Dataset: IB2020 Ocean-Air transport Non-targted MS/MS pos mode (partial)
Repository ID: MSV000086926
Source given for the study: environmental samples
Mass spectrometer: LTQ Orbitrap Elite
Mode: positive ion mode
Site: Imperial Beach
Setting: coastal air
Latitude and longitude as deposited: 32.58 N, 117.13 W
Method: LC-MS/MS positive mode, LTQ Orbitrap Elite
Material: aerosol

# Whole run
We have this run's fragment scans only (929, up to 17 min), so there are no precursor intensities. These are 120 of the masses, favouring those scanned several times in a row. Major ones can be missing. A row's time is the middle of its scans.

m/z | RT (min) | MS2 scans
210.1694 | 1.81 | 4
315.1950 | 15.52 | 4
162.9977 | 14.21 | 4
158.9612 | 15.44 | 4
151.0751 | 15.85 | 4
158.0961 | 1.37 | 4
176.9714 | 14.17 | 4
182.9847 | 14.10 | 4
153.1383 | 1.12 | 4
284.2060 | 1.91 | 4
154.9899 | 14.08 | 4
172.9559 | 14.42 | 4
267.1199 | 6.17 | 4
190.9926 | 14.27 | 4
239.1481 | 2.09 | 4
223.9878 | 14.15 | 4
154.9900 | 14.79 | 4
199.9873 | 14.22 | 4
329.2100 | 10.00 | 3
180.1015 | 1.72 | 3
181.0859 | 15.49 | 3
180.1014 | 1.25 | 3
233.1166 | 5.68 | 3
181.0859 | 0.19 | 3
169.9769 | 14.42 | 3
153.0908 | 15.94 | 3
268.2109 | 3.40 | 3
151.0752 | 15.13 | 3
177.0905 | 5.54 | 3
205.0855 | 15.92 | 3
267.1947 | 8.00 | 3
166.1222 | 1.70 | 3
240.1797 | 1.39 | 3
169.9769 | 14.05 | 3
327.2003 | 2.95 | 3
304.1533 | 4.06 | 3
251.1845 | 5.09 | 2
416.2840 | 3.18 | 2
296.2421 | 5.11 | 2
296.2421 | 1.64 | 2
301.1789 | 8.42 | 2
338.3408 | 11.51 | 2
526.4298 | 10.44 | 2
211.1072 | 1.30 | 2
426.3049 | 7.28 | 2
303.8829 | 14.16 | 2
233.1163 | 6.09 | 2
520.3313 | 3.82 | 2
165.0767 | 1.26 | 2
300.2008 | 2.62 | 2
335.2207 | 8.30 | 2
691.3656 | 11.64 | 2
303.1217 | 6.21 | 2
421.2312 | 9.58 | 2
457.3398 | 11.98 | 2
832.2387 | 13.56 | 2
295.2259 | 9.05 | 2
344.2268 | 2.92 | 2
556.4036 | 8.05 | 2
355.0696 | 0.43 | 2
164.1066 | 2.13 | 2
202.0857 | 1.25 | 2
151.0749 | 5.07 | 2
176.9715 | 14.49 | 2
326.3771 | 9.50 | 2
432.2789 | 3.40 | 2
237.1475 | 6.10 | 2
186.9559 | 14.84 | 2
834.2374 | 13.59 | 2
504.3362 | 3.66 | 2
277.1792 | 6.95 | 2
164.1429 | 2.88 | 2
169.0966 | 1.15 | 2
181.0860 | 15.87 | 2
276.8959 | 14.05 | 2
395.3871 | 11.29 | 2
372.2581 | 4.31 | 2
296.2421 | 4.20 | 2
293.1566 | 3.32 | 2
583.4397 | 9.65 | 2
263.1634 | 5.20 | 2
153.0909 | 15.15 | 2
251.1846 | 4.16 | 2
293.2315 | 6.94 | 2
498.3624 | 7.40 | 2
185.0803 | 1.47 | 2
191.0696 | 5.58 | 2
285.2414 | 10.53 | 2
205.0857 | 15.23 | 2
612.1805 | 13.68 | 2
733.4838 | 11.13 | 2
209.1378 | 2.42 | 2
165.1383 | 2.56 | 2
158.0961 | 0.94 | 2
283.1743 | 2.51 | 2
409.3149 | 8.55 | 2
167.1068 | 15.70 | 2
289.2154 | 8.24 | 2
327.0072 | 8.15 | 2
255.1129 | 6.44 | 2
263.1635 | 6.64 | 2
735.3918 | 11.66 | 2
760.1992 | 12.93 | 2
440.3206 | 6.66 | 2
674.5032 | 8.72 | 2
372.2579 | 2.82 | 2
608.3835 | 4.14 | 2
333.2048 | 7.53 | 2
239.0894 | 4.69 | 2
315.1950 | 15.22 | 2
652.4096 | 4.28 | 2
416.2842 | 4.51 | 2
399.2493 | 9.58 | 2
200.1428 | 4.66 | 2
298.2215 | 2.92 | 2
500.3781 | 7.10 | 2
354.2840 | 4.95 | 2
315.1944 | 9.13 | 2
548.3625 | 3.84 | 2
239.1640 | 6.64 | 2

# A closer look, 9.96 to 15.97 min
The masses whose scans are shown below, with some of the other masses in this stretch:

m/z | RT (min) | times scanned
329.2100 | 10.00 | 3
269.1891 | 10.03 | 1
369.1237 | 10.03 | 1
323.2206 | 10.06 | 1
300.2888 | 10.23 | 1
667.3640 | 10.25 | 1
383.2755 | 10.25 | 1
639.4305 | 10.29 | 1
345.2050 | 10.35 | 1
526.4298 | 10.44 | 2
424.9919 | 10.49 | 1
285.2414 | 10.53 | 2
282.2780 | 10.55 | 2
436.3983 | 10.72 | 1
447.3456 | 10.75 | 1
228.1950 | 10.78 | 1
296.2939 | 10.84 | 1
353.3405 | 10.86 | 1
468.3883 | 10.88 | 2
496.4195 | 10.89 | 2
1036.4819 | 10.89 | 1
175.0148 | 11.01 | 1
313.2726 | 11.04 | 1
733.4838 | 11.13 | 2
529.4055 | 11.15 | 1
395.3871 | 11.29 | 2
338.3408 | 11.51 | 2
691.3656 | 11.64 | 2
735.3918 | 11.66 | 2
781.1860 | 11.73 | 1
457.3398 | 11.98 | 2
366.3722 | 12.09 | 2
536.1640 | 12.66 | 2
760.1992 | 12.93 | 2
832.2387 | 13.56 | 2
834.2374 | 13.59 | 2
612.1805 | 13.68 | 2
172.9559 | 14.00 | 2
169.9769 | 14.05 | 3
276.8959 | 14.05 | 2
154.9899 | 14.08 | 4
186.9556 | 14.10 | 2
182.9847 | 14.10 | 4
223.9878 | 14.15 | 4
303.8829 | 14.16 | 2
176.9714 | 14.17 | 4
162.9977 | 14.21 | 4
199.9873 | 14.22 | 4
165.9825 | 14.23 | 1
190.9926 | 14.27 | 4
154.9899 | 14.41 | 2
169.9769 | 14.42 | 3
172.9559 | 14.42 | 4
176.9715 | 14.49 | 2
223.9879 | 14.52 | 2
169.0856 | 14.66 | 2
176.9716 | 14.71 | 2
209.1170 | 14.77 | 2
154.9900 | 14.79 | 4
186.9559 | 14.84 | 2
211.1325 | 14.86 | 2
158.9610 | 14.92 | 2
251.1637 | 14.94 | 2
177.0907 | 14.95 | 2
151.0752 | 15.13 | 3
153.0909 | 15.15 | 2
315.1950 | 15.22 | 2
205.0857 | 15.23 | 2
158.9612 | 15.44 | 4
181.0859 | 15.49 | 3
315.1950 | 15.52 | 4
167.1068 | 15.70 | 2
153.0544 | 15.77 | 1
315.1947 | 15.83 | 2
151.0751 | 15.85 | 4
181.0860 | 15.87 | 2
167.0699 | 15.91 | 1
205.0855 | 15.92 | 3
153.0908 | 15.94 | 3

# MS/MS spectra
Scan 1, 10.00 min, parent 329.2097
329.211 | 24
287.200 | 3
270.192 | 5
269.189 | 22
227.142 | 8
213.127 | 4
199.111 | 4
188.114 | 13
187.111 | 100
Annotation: Ion formula C21H29O3+; adduct and structure open. Class: Prenol lipids.
Peak assignments:
- m/z 329.211 C21H29O3+ (precursor)
- m/z 269.189 C19H25O+ (loss of C2H4O2)
- m/z 227.142 C16H19O+
- m/z 187.111 C13H15O+

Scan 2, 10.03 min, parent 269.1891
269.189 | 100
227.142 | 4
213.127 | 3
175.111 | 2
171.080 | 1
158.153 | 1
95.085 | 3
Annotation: Ion formula C19H25O+; adduct and structure open.
Peak assignments:
- m/z 269.189 C19H25O+ (precursor)
- m/z 227.142 C16H19O+ (loss of C3H6)
- m/z 213.127 C15H17O+ (loss of C4H8)
- m/z 175.111 C12H15O+ (loss of C7H10)
- m/z 171.080 C12H11O+ (loss of C7H14)
- m/z 95.085 C7H11+

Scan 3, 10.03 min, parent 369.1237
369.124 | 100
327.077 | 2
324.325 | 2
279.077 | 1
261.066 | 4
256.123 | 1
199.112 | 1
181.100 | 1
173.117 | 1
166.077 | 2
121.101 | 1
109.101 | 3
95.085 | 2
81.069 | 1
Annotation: C21H22O4P+; most likely C21H21O4P as [M+H]+. No structure assigned. Class: Organic phosphoric acids and derivatives.
Possible structures for C21H21O4P [M+H]+ (probability):
- Tris(4-methylphenyl) phosphate, Cc1ccc(OP(=O)(Oc2ccc(C)cc2)Oc2ccc(C)cc2)cc1 0.29
- Tri-o-tolyl phosphate, Cc1ccccc1OP(=O)(Oc1ccccc1C)Oc1ccccc1C 0.20
- Tri-m-Tolyl Phosphate, Cc1cccc(OP(=O)(Oc2cccc(C)c2)Oc2cccc(C)c2)c1 0.13
- something else 0.38
Peak assignments:
- m/z 369.124 C21H22O4P+ (precursor)
- m/z 327.077 C18H16O4P+ (loss of C3H6)
- m/z 279.077 C14H16O4P+ (loss of C7H6)
- m/z 261.066 C14H14O3P+
- m/z 256.123 C20H16+•
- m/z 181.100 C14H13+
- m/z 166.077 C13H10+•
- m/z 121.101 C9H13+
- m/z 109.101 C8H13+
- m/z 95.085 C7H11+
- m/z 81.069 C6H9+

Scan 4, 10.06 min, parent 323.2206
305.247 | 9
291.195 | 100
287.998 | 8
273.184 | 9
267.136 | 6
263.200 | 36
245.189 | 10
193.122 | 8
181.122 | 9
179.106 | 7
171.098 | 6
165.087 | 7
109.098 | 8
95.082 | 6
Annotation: C19H31O4+; most likely C19H30O4 as [M+H]+. No structure assigned. This scan alone may not settle the call.
Peak assignments:
- m/z 291.195 C18H27O3+ (loss of CH4O)
- m/z 273.184 C18H25O2+
- m/z 263.200 C17H27O2+ (loss of C2H4O2)
- m/z 245.189 C17H25O+ (loss of C2H6O3)
- m/z 193.122 C12H17O2+
- m/z 181.122 C11H17O2+
- m/z 179.106 C11H15O2+

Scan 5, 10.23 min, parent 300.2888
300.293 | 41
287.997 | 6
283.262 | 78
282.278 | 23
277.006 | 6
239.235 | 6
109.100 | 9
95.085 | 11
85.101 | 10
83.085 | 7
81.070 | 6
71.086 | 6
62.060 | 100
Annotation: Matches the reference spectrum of Palmitoylethanolamide. Formula C18H37NO2, ion [M+H]+, structure CCCCCCCCCCCCCCCC(=O)NCCO. The spectrum does not place double bonds or branches. Class: Organic acids and derivatives / Carboximidic acids and derivatives.
Peak assignments:
- m/z 283.262 C18H35O2+ (loss of NH3)
- m/z 282.278 C18H36NO+ (loss of H2O)
- m/z 109.100 C8H13+
- m/z 95.085 C7H11+
- m/z 85.101 C6H13+
- m/z 83.085 C6H11+
- m/z 81.070 C6H9+
- m/z 71.086 C5H11+
- m/z 62.060 C2H8NO+

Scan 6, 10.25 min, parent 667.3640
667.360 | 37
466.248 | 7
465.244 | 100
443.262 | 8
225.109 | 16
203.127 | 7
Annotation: C33H56NaO12+; most likely C33H56O12 as [M+Na]+. No structure assigned.
Possible structures for C33H56O12 [M+Na]+ (probability):
- COC(=O)CCCCCCCC(=O)OCC(COC(=O)CCCCCCCC(=O)OC)OC(=O)CCCCCCCC(=O)OC (in silico) 0.20
- something else 0.80
Peak assignments:
- m/z 667.360 C33H56NaO12+ (precursor)
- m/z 465.244 C23H38NaO8+
- m/z 443.262 C23H39O8+
- m/z 225.109 C10H18NaO4+
- m/z 203.127 C10H19O4+

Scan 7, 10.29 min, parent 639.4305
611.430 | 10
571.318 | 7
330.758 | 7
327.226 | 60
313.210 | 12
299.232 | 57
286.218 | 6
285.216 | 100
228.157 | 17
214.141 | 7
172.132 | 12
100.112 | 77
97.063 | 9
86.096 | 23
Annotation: C33H59N4O8+; most likely C33H58N4O8 as [M+H]+. No structure assigned. Class: Peptidomimetics.
Peak assignments:
- m/z 327.226 C17H31N2O4+
- m/z 313.210 C16H29N2O4+
- m/z 299.232 C16H31N2O3+
- m/z 285.216 C15H29N2O3+
- m/z 100.112 C6H14N+
- m/z 86.096 C5H12N+

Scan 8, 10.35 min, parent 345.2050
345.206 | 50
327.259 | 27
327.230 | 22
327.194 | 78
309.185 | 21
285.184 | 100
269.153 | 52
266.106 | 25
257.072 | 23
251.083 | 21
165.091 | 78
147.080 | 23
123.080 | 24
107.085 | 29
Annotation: Ion formula C21H29O4+; adduct and structure open.
Peak assignments:
- m/z 345.206 C21H29O4+ (precursor)
- m/z 327.194 C21H27O3+ (loss of H2O)
- m/z 285.184 C19H25O2+ (loss of C2H4O2)
- m/z 269.153 C18H21O2+ (loss of C3H8O2)
- m/z 165.091 C10H13O2+
- m/z 147.080 C10H11O+
- m/z 123.080 C8H11O+
- m/z 107.085 C8H11+

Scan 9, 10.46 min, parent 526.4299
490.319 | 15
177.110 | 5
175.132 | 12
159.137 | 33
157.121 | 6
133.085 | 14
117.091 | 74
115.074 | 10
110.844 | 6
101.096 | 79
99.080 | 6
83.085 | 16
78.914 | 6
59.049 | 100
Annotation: C27H60NO8+; most likely C27H56O8 as [M+NH4]+. No structure assigned. Class: Organooxygen compounds.
Peak assignments:
- m/z 175.132 C9H19O3+
- m/z 159.137 C9H19O2+
- m/z 157.121 C9H17O2+
- m/z 117.091 C6H13O2+
- m/z 115.074 C6H11O2+
- m/z 101.096 C6H13O+
- m/z 99.080 C6H11O+
- m/z 83.085 C6H11+
- m/z 59.049 C3H7O+

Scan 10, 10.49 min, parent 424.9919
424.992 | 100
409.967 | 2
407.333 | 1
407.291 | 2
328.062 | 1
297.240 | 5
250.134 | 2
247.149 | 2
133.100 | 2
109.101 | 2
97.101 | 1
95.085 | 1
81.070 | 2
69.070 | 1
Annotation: Small ions: 133.100 C10H13+, 109.101 C8H13+, 97.101 C7H13+, 95.085 C7H11+, 81.070 C6H9+, 69.070 C5H9+. No formula scored well. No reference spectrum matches.

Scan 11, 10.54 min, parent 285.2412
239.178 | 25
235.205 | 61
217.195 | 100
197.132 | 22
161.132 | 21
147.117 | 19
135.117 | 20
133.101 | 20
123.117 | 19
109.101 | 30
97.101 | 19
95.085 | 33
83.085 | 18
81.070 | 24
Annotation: Ion formula C17H33O3+; adduct and structure open.
Peak assignments:
- m/z 235.205 C16H27O+
- m/z 217.195 C16H25+
- m/z 147.117 C11H15+
- m/z 135.117 C10H15+
- m/z 133.101 C10H13+
- m/z 123.117 C9H15+
- m/z 109.101 C8H13+
- m/z 97.101 C7H13+
- m/z 95.085 C7H11+
- m/z 83.085 C6H11+
- m/z 81.070 C6H9+

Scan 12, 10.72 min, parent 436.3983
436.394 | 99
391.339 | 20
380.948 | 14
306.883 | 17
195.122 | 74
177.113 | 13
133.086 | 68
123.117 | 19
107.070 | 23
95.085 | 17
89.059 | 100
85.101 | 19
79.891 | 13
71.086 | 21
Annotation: Tentatively 2-[2-[2-(2-hexadecoxyethoxy)ethoxy]ethoxy]ethanol, CCCCCCCCCCCCCCCCOCCOCCOCCOCCO or a related isomer (C24H50O5, [M+NH4]+). Class: Organooxygen compounds.
Possible structures for C24H50O5 [M+NH4]+ (probability):
- 2-[2-[2-(2-hexadecoxyethoxy)ethoxy]ethoxy]ethanol, CCCCCCCCCCCCCCCCOCCOCCOCCOCCO 0.37
- something else 0.63
Peak assignments:
- m/z 436.394 C24H54NO5+ (precursor)
- m/z 195.122 C8H19O5+
- m/z 123.117 C9H15+
- m/z 107.070 C4H11O3+
- m/z 95.085 C7H11+
- m/z 85.101 C6H13+
- m/z 71.086 C5H11+

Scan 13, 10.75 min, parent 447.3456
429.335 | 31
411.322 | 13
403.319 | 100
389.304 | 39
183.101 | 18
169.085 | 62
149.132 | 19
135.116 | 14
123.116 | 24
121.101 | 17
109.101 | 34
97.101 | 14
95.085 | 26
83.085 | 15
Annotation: Ion formula C28H47O4+; adduct and structure open.
Peak assignments:
- m/z 429.335 C28H45O3+ (loss of H2O)
- m/z 403.319 C26H43O3+ (loss of C2H4O)
- m/z 389.304 C25H41O3+ (loss of C3H6O)
- m/z 183.101 C10H15O3+
- m/z 169.085 C9H13O3+
- m/z 149.132 C11H17+
- m/z 135.116 C10H15+
- m/z 123.116 C9H15+
- m/z 121.101 C9H13+
- m/z 109.101 C8H13+
- m/z 97.101 C7H13+
- m/z 95.085 C7H11+
- m/z 83.085 C6H11+

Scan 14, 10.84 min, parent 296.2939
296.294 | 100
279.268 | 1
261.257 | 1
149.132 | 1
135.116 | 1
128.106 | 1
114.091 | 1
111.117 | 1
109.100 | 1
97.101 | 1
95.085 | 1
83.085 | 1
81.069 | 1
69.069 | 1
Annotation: A weak lead: FA 19:1 amide, C19H37NO, [M+H]+.
Peak assignments:
- m/z 296.294 C19H38NO+ (precursor)
- m/z 279.268 C19H35O+ (loss of NH3)
- m/z 261.257 C19H33+ (loss of H2O + NH3)
- m/z 149.132 C11H17+
- m/z 135.116 C10H15+
- m/z 128.106 C7H14NO+
- m/z 114.091 C6H12NO+
- m/z 111.117 C8H15+
- m/z 109.100 C8H13+
- m/z 97.101 C7H13+
- m/z 95.085 C7H11+
- m/z 83.085 C6H11+
- m/z 81.069 C6H9+
- m/z 69.069 C5H9+

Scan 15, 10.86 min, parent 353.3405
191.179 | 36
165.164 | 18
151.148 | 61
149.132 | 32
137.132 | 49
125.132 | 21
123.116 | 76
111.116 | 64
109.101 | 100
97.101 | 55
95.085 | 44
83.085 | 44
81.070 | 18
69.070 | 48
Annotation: C23H45O2+; most likely C23H44O2 as [M+H]+. No structure assigned.
Peak assignments:
- m/z 191.179 C14H23+
- m/z 165.164 C12H21+
- m/z 151.148 C11H19+
- m/z 149.132 C11H17+
- m/z 137.132 C10H17+
- m/z 125.132 C9H17+
- m/z 123.116 C9H15+
- m/z 111.116 C8H15+
- m/z 109.101 C8H13+
- m/z 97.101 C7H13+
- m/z 95.085 C7H11+
- m/z 83.085 C6H11+
- m/z 81.070 C6H9+
- m/z 69.070 C5H9+

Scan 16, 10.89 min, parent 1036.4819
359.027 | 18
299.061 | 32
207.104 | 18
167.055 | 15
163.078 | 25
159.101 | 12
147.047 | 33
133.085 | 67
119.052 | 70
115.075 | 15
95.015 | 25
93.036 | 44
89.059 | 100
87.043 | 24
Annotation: Small ions: 159.101 C8H15O3+, 133.085 C6H13O3+, 115.075 C6H11O2+, 89.059 C4H9O2+, 87.043 C4H7O2+. Commonly read as 133.085 (polyethylene glycol unit), 89.059 (polyethylene glycol unit), though other structures fit. No formula scored well. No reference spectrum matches.

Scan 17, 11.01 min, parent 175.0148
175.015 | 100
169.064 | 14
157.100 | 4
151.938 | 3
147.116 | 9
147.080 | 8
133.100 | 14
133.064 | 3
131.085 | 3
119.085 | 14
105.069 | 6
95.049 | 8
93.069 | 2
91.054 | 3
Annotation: Losses from the precursor: HPO3 to 95.049. Small ions: 95.049 C6H7O+, 91.054 C7H7+. Commonly read as 91.054 (benzyl or tropylium), though other structures fit. No formula scored well. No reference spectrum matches.

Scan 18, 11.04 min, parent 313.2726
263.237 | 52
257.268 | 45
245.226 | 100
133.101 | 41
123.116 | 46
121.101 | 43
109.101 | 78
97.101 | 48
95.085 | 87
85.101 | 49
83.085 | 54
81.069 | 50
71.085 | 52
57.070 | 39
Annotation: Ion formula C19H37O3+; adduct and structure open.
Peak assignments:
- m/z 245.226 C18H29+
- m/z 133.101 C10H13+
- m/z 123.116 C9H15+
- m/z 121.101 C9H13+
- m/z 109.101 C8H13+
- m/z 97.101 C7H13+
- m/z 95.085 C7H11+
- m/z 85.101 C6H13+
- m/z 83.085 C6H11+
- m/z 81.069 C6H9+
- m/z 71.085 C5H11+
- m/z 57.070 C4H9+

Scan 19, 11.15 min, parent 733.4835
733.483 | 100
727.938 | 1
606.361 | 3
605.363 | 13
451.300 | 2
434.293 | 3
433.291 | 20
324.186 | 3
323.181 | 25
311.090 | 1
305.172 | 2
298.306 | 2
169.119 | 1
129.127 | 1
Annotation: C40H70NaO10+; most likely C40H70O10 as [M+Na]+. No structure assigned.
Peak assignments:
- m/z 733.483 C40H70NaO10+ (precursor)
- m/z 605.363 C32H54NaO9+
- m/z 433.291 C24H42NaO5+
- m/z 323.181 C16H28NaO5+
- m/z 305.172 C16H26NaO4+
- m/z 169.119 C8H18NaO2+
- m/z 129.127 C8H17O+

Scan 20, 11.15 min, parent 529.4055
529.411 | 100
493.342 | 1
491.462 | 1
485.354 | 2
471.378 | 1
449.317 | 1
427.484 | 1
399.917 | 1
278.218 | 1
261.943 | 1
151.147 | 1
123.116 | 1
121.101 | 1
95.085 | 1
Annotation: Small ions: 151.147 C11H19+, 123.116 C9H15+, 121.101 C9H13+. No formula scored well. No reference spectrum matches.

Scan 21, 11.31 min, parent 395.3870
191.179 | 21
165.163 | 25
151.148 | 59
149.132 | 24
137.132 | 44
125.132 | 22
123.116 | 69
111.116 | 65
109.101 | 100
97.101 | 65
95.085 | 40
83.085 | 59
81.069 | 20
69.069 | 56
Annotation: C26H51O2+; most likely C26H50O2 as [M+H]+. No structure assigned.
Peak assignments:
- m/z 191.179 C14H23+
- m/z 165.163 C12H21+
- m/z 151.148 C11H19+
- m/z 149.132 C11H17+
- m/z 137.132 C10H17+
- m/z 125.132 C9H17+
- m/z 123.116 C9H15+
- m/z 111.116 C8H15+
- m/z 109.101 C8H13+
- m/z 97.101 C7H13+
- m/z 95.085 C7H11+
- m/z 83.085 C6H11+
- m/z 81.069 C6H9+
- m/z 69.069 C5H9+

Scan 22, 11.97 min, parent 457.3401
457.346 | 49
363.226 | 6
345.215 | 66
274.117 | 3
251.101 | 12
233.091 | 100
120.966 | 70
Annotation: Level 2: Tris(2-ethylhexyl)phosphate | C24H51O4P | [M+Na]+ | CCCCC(CC)COP(=O)(OCC(CC)CCCC)OCC(CC)CCCC.
Peak assignments:
- m/z 345.215 C16H35NaO4P+
- m/z 233.091 C8H19NaO4P+

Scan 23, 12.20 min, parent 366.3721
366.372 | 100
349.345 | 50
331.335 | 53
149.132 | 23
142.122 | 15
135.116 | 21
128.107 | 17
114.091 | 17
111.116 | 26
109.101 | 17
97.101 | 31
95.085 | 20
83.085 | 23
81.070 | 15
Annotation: C24H48NO+; most likely C24H47NO as [M+H]+. No structure assigned.
Peak assignments:
- m/z 366.372 C24H48NO+ (precursor)
- m/z 349.345 C24H45O+ (loss of NH3)
- m/z 331.335 C24H43+ (loss of H2O + NH3)
- m/z 149.132 C11H17+
- m/z 142.122 C8H16NO+
- m/z 135.116 C10H15+
- m/z 128.107 C7H14NO+
- m/z 114.091 C6H12NO+
- m/z 111.116 C8H15+
- m/z 109.101 C8H13+
- m/z 97.101 C7H13+
- m/z 95.085 C7H11+
- m/z 83.085 C6H11+
- m/z 81.070 C6H9+

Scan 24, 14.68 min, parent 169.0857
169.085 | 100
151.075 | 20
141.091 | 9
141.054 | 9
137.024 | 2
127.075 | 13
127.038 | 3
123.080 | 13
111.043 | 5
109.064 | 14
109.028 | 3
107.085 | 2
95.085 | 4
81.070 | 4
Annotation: C9H13O3+; most likely C9H12O3 as [M+H]+. No structure assigned.
Possible structures for C9H12O3 [M+H]+ (probability):
- 3-methyl-2-(3-oxobutyl)-2H-furan-5-one, CC(=O)CCC1OC(=O)C=C1C 0.11
- 3,5-dimethyl-5-(2-oxopropyl)furan-2-one, CC(=O)CC1(C)C=C(C)C(=O)O1 0.04
- 8-oxaspiro[4.5]decane-7,9-dione, O=C1CC2(CCCC2)CC(=O)O1 0.03
- something else 0.82
Peak assignments:
- m/z 169.085 C9H13O3+ (precursor)
- m/z 151.075 C9H11O2+ (loss of H2O)
- m/z 141.091 C8H13O2+ (loss of CO)
- m/z 141.054 C7H9O3+ (loss of C2H4)
- m/z 127.075 C7H11O2+ (loss of C2H2O)
- m/z 127.038 C6H7O3+ (loss of C3H6)
- m/z 123.080 C8H11O+ (loss of CH2O2)
- m/z 111.043 C6H7O2+ (loss of C3H6O)
- m/z 109.064 C7H9O+ (loss of C2H4O2)
- m/z 109.028 C6H5O2+ (loss of C3H8O)
- m/z 107.085 C8H11+ (loss of CH2O3)
- m/z 95.085 C7H11+ (loss of C2H2O3)
- m/z 81.070 C6H9+ (loss of C3H4O3)

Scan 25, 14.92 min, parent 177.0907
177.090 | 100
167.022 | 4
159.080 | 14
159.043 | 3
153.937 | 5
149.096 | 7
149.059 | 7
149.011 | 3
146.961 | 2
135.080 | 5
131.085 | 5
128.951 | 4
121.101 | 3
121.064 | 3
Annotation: Ion formula C11H13O2+; adduct and structure open.
Peak assignments:
- m/z 177.090 C11H13O2+ (precursor)
- m/z 159.080 C11H11O+ (loss of H2O)
- m/z 149.096 C10H13O+ (loss of CO)
- m/z 149.059 C9H9O2+ (loss of C2H4)
- m/z 135.080 C9H11O+ (loss of C2H2O)
- m/z 131.085 C10H11+ (loss of CH2O2)
- m/z 121.101 C9H13+ (loss of C2O2)
- m/z 121.064 C8H9O+ (loss of C3H4O)

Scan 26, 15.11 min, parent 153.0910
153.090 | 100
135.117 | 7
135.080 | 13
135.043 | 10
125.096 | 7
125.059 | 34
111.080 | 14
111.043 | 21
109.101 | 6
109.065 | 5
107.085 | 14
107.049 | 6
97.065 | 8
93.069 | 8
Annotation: Ion formula C9H13O2+; adduct and structure open.
Peak assignments:
- m/z 153.090 C9H13O2+ (precursor)
- m/z 135.080 C9H11O+ (loss of H2O)
- m/z 125.096 C8H13O+ (loss of CO)
- m/z 125.059 C7H9O2+ (loss of C2H4)
- m/z 111.080 C7H11O+ (loss of C2H2O)
- m/z 111.043 C6H7O2+ (loss of C3H6)
- m/z 109.101 C8H13+ (loss of CO2)
- m/z 109.065 C7H9O+ (loss of C2H4O)
- m/z 107.085 C8H11+ (loss of CH2O2)
- m/z 107.049 C7H7O+ (loss of C2H6O)
- m/z 97.065 C6H9O+ (loss of C3H4O)
- m/z 93.069 C7H9+ (loss of C2H4O2)

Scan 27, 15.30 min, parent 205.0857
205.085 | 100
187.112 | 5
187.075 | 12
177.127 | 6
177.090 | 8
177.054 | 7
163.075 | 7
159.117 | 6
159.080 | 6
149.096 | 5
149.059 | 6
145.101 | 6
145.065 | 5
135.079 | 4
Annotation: Ion formula C12H13O3+; adduct and structure open.
Peak assignments:
- m/z 205.085 C12H13O3+ (precursor)
- m/z 187.075 C12H11O2+ (loss of H2O)
- m/z 177.090 C11H13O2+ (loss of CO)
- m/z 177.054 C10H9O3+ (loss of C2H4)
- m/z 163.075 C10H11O2+ (loss of C2H2O)
- m/z 159.080 C11H11O+ (loss of CH2O2)
- m/z 149.096 C10H13O+ (loss of C2O2)
- m/z 149.059 C9H9O2+ (loss of C3H4O)
- m/z 145.065 C10H9O+ (loss of C2H4O2)
- m/z 135.079 C9H11O+ (loss of C3H2O2)

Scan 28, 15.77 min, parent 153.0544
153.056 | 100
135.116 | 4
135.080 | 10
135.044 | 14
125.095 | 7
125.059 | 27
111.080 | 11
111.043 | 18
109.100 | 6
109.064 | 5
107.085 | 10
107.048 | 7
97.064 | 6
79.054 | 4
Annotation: Ion formula C8H9O3+; adduct and structure open.
Peak assignments:
- m/z 153.056 C8H9O3+ (precursor)
- m/z 135.044 C8H7O2+ (loss of H2O)
- m/z 125.059 C7H9O2+ (loss of CO)
- m/z 111.043 C6H7O2+ (loss of C2H2O)
- m/z 109.064 C7H9O+ (loss of CO2)
- m/z 107.048 C7H7O+ (loss of CH2O2)
- m/z 97.064 C6H9O+ (loss of C2O2)
- m/z 79.054 C6H7+ (loss of C2H2O3)

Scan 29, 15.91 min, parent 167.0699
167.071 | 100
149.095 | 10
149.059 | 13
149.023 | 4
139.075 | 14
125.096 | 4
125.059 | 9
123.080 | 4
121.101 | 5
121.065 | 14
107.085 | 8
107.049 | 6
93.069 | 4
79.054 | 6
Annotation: Ion formula C9H11O3+; adduct and structure open.
Peak assignments:
- m/z 149.059 C9H9O2+ (loss of H2O)
- m/z 139.075 C8H11O2+ (loss of CO)
- m/z 125.059 C7H9O2+ (loss of C2H2O)
- m/z 123.080 C8H11O+ (loss of CO2)
- m/z 121.065 C8H9O+ (loss of CH2O2)
- m/z 107.049 C7H7O+ (loss of C2H4O2)
- m/z 93.069 C7H9+ (loss of C2H2O3)
- m/z 79.054 C6H7+ (loss of C3H4O3)

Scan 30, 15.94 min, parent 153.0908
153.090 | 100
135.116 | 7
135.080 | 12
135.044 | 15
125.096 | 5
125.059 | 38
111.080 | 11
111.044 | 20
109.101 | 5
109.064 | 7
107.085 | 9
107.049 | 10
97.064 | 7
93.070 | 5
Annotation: Ion formula C9H13O2+; adduct and structure open.
Peak assignments:
- m/z 153.090 C9H13O2+ (precursor)
- m/z 135.080 C9H11O+ (loss of H2O)
- m/z 125.096 C8H13O+ (loss of CO)
- m/z 125.059 C7H9O2+ (loss of C2H4)
- m/z 111.080 C7H11O+ (loss of C2H2O)
- m/z 111.044 C6H7O2+ (loss of C3H6)
- m/z 109.101 C8H13+ (loss of CO2)
- m/z 109.064 C7H9O+ (loss of C2H4O)
- m/z 107.085 C8H11+ (loss of CH2O2)
- m/z 107.049 C7H7O+ (loss of C2H6O)
- m/z 97.064 C6H9O+ (loss of C3H4O)
- m/z 93.070 C7H9+ (loss of C2H4O2)

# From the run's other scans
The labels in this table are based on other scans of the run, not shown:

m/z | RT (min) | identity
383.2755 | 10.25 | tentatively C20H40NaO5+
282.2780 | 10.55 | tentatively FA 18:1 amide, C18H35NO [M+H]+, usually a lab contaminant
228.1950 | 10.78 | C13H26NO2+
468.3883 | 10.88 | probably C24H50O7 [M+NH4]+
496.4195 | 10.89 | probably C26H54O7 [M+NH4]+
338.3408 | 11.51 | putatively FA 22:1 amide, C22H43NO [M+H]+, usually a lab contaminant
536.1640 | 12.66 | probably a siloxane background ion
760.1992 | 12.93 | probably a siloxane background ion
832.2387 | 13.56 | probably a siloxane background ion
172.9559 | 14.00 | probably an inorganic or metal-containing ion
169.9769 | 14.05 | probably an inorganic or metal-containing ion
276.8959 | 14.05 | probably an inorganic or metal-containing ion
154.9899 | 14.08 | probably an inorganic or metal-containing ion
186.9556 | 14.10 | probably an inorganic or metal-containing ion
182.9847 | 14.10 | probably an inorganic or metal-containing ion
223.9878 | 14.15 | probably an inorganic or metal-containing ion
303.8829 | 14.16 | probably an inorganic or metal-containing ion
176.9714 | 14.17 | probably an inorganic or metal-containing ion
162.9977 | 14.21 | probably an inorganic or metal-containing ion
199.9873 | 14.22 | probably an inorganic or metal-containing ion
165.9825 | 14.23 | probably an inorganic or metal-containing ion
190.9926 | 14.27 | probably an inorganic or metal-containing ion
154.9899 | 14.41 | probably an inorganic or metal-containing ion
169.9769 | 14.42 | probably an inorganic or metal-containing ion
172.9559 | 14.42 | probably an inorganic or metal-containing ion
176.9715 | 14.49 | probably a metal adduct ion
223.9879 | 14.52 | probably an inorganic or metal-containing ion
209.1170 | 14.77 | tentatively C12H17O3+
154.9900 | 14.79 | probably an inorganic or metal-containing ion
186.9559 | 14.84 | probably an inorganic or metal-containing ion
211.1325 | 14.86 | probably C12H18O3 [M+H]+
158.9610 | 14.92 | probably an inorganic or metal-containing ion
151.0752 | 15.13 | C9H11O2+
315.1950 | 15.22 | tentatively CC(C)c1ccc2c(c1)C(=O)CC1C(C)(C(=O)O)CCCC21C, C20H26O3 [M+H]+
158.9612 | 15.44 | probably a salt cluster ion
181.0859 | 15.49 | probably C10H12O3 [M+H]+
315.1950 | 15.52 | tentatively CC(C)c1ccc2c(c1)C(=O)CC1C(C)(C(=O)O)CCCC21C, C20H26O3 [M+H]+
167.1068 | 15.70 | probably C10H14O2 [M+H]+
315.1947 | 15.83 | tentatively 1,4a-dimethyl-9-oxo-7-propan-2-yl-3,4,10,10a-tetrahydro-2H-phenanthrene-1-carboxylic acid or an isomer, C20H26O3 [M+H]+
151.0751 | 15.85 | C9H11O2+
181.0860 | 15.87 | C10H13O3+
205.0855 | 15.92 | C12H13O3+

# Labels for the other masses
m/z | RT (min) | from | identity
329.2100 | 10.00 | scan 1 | C21H29O3+
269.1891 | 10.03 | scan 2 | C19H25O+
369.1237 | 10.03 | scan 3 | probably C21H21O4P [M+H]+
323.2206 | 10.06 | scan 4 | probably C19H30O4 [M+H]+
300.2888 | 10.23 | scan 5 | putatively Palmitoylethanolamide or an isomer, C18H37NO2 [M+H]+
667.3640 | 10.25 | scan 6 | probably C33H56O12 [M+Na]+
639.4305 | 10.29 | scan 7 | probably C33H58N4O8 [M+H]+
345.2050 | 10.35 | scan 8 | C21H29O4+
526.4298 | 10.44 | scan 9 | probably C27H56O8 [M+NH4]+
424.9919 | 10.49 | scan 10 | unlabelled
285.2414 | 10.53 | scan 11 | C17H33O3+
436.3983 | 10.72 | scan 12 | tentatively 2-[2-[2-(2-hexadecoxyethoxy)ethoxy]ethoxy]ethanol or an isomer, C24H50O5 [M+NH4]+, usually a lab contaminant
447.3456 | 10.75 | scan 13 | C28H47O4+
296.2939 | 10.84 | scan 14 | tentatively FA 19:1 amide, C19H37NO [M+H]+, usually a lab contaminant
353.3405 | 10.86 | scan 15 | probably C23H44O2 [M+H]+
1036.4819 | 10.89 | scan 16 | unlabelled
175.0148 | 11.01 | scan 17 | unlabelled
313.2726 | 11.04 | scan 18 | C19H37O3+
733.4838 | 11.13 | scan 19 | probably C40H70O10 [M+Na]+
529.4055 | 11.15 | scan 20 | unlabelled
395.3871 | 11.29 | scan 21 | probably C26H50O2 [M+H]+
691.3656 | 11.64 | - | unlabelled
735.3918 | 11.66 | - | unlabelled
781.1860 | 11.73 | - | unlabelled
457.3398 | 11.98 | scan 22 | putatively Tris(2-ethylhexyl)phosphate, C24H51O4P [M+Na]+, usually a lab contaminant
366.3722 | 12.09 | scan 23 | probably C24H47NO [M+H]+
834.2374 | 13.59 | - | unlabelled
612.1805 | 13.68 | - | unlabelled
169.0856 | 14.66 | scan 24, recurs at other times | probably C9H12O3 [M+H]+ (perhaps background, or a peak's tail)
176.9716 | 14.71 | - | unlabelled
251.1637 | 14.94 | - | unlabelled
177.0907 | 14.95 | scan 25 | C11H13O2+
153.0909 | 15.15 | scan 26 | C9H13O2+
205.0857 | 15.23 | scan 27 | C12H13O3+
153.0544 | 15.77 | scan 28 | C8H9O3+
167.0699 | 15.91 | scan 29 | C9H11O3+
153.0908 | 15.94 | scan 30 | C9H13O2+